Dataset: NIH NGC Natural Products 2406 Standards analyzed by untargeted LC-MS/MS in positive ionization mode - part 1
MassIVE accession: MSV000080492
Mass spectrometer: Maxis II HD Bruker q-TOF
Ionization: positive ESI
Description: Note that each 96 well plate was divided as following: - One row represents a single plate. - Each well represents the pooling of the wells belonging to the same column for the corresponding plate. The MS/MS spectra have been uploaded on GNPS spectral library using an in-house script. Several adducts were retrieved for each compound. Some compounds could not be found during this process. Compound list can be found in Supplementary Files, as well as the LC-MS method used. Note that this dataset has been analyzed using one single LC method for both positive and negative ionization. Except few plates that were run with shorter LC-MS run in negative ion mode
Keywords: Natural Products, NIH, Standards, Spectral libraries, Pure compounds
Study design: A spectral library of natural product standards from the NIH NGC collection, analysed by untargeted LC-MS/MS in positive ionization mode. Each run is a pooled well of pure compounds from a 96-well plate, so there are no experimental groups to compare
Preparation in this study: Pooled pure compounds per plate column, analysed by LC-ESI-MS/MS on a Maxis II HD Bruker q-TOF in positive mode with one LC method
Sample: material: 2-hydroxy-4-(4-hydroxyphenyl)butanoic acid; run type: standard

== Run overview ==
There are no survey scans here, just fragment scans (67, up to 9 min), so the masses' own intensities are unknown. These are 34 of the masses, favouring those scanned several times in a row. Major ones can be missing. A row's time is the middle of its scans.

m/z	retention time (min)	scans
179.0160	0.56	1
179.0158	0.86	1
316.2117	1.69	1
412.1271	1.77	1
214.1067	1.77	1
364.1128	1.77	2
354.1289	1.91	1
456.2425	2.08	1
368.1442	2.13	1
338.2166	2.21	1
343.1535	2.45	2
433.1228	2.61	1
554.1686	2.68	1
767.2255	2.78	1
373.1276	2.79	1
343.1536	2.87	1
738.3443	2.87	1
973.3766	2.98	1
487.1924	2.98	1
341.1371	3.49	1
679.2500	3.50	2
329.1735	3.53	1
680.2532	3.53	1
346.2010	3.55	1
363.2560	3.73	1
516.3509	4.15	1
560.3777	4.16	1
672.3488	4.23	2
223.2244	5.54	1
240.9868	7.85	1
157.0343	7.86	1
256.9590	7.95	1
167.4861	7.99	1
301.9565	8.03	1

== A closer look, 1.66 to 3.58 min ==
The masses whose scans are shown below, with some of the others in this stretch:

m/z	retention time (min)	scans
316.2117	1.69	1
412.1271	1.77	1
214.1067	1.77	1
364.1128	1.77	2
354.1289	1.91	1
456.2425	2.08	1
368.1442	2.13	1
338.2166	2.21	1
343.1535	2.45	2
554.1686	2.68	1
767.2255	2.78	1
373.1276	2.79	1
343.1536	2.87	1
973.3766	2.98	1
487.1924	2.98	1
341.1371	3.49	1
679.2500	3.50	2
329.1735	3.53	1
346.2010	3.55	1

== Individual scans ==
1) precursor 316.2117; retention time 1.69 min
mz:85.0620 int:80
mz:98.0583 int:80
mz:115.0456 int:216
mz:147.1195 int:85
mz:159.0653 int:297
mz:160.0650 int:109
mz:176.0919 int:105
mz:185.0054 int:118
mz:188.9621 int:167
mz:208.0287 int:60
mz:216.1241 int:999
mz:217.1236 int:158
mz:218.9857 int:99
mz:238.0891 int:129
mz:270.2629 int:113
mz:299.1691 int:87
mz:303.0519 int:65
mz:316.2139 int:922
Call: Peaks explained: 216.1241 C10H18NO4+, 159.0653 C7H11O4+. [M+H]+ of C16H29NO5; best candidate, uncertain: COC(=O)CCC(=O)OCCN1C(C)(C)CC(O)CC1(C)C.
Possible structures for C16H29NO5 [M+H]+ (probability):
  COC(=O)CCC(=O)OCCN1C(C)(C)CC(O)CC1(C)C 0.56
  C=C(CC(=O)OC)OOCCN1C(C)(C)CC(O)CC1(C)C 0.08
  other 0.36

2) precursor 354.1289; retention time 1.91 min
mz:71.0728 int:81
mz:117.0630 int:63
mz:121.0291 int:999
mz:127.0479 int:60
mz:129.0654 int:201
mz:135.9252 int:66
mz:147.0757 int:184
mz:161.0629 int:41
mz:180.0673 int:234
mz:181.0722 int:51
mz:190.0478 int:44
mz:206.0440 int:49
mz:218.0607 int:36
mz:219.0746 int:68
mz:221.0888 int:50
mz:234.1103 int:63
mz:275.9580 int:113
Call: Peaks explained: 180.0673 C9H10NO3+, 147.0757 C5H11N2O3+, 129.0654 C5H9N2O2+, 121.0291 C7H5O2+. Tentative composition C15H20N3O7+.
Possible structures for C15H19N3O7 [M+H]+ (probability):
  NC(=O)CCC(NC(=O)C(CO)NC(=O)c1ccccc1O)C(=O)O (in silico) 0.13
  other 0.87

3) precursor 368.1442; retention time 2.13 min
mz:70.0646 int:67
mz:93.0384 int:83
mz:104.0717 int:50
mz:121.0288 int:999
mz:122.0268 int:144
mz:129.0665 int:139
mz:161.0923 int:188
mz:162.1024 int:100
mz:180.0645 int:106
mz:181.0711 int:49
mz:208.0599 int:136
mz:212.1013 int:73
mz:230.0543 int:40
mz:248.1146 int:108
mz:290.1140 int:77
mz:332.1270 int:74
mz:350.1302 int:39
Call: Peaks explained: 208.0599 C10H10NO4+, 161.0923 C6H13N2O3+, 129.0665 C5H9N2O2+, 121.0288 C7H5O2+. Ion C16H22N3O7+, likely [M+H]+ of C16H21N3O7; structure open.
Possible structures for C16H21N3O7 [M+H]+ (probability):
  Madurastatin G1, CC(NC(=O)C(CO)NC(=O)c1ccccc1O)C(=O)NCCC(=O)O 0.44
  other 0.56

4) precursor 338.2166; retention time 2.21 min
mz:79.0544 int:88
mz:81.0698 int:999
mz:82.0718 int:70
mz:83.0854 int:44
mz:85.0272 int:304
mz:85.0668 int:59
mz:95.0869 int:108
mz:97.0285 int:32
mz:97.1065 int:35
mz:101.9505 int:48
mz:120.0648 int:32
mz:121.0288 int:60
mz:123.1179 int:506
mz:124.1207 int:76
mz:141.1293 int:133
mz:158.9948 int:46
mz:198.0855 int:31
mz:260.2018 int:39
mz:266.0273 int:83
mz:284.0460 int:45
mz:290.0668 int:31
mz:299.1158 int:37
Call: Assigned product ions: 123.1179 C9H15+, 85.0272 C4H5O2+, 81.0698 C6H9+. Tentative composition C15H32NO7+.

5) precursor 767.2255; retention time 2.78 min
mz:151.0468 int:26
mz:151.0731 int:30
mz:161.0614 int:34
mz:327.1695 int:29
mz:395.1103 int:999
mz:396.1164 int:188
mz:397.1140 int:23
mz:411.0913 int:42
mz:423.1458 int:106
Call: Tentative composition C40H40NaO14+.

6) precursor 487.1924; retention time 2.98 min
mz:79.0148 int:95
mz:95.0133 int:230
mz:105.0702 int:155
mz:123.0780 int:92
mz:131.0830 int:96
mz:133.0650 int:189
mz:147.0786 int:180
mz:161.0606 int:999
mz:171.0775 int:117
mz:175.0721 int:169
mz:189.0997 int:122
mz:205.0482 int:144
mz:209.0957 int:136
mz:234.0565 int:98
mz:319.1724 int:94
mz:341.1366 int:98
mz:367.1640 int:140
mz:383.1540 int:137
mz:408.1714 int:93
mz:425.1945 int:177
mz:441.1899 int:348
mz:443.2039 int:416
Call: Peaks explained: 443.2039 C25H31O7+, 441.1899 C25H29O7+, 161.0606 C10H9O2+, 95.0133 C5H3O2+. Tentative composition C26H31O9+.
Possible structures for C26H30O9 [M+H]+ (probability):
  Rutaevin, CC1(C)OC2CC(=O)OCC23C1C(=O)C(O)C1(C)C3CCC2(C)C(c3ccoc3)OC(=O)C3OC321 0.32
  CC1(C)OC(CC(=O)O)C23COC(C(=O)C4(C)C2CCC2(C)C(c5ccoc5)OC(=O)C5OC524)C13 0.10
  other 0.58

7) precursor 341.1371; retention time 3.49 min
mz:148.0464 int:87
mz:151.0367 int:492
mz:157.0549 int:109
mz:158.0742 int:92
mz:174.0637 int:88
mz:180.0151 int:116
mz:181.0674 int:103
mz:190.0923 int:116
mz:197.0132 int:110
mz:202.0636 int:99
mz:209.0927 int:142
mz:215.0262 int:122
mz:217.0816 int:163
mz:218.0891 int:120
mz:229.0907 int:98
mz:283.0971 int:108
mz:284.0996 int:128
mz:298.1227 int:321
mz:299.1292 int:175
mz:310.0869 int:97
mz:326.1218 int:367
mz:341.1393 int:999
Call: Peaks explained: 299.1292 C18H19O4+, 283.0971 C17H15O4+. Ion C20H21O5+, likely [M+H]+ of C20H20O5; structure open. Some main peaks are unassigned, so the spectrum may be mixed.

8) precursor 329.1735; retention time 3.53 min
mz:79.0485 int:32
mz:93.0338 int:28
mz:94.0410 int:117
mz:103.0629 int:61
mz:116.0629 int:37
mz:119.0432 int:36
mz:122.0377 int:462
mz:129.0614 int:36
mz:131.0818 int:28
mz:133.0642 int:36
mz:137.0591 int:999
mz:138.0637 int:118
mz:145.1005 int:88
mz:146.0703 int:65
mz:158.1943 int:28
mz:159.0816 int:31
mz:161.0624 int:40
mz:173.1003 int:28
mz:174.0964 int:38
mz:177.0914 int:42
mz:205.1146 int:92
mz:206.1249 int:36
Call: Assigned ions: 177.0914 C11H13O2+, 145.1005 C11H13+, 137.0591 C8H9O2+. Ion C20H25O4+, likely [M+H]+ of C20H24O4; structure open.
Possible structures for C20H24O4 [M+H]+ (probability):
  COc1cc(CCC(O)CC(=O)CCc2ccccc2)ccc1O 0.15
  other 0.85

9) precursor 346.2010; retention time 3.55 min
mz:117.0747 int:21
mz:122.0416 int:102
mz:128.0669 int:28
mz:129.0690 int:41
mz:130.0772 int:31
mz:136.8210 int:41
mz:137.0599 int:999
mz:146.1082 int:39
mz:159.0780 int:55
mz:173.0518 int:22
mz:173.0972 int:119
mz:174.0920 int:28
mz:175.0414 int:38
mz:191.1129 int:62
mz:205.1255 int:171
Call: Comes out with scan 8, and together they fit one molecule, C20H24O4, as [M+H]+ there and [M+NH4]+ here. The ion is then C20H28NO4+.

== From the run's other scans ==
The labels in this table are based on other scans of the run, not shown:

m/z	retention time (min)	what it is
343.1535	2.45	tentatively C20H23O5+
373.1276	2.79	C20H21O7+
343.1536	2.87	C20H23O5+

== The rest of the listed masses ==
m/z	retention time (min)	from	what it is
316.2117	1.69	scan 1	tentatively COC(=O)CCC(=O)OCCN1C(C)(C)CC(O)CC1(C)C, C16H29NO5 [M+H]+, usually a lab contaminant
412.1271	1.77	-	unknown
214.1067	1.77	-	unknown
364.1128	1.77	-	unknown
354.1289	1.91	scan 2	tentatively C15H20N3O7+
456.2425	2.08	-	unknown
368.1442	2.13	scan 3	probably C16H21N3O7 [M+H]+
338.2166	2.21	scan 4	tentatively C15H32NO7+
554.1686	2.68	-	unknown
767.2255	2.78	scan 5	tentatively C40H40NaO14+
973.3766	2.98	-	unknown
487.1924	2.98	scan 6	tentatively C26H31O9+
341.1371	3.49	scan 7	probably C20H20O5 [M+H]+ (the spectrum may be mixed)
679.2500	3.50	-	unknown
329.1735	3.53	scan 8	probably C20H24O4 [M+H]+
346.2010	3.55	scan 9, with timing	probably [M+NH4]+ of the molecule that gives 329.1735 (C20H24O4)

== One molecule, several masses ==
- At 3.53 min, 2 masses probably come from one molecule, C20H24O4: 329.1735 [M+H]+ and 346.2010 [M+NH4]+.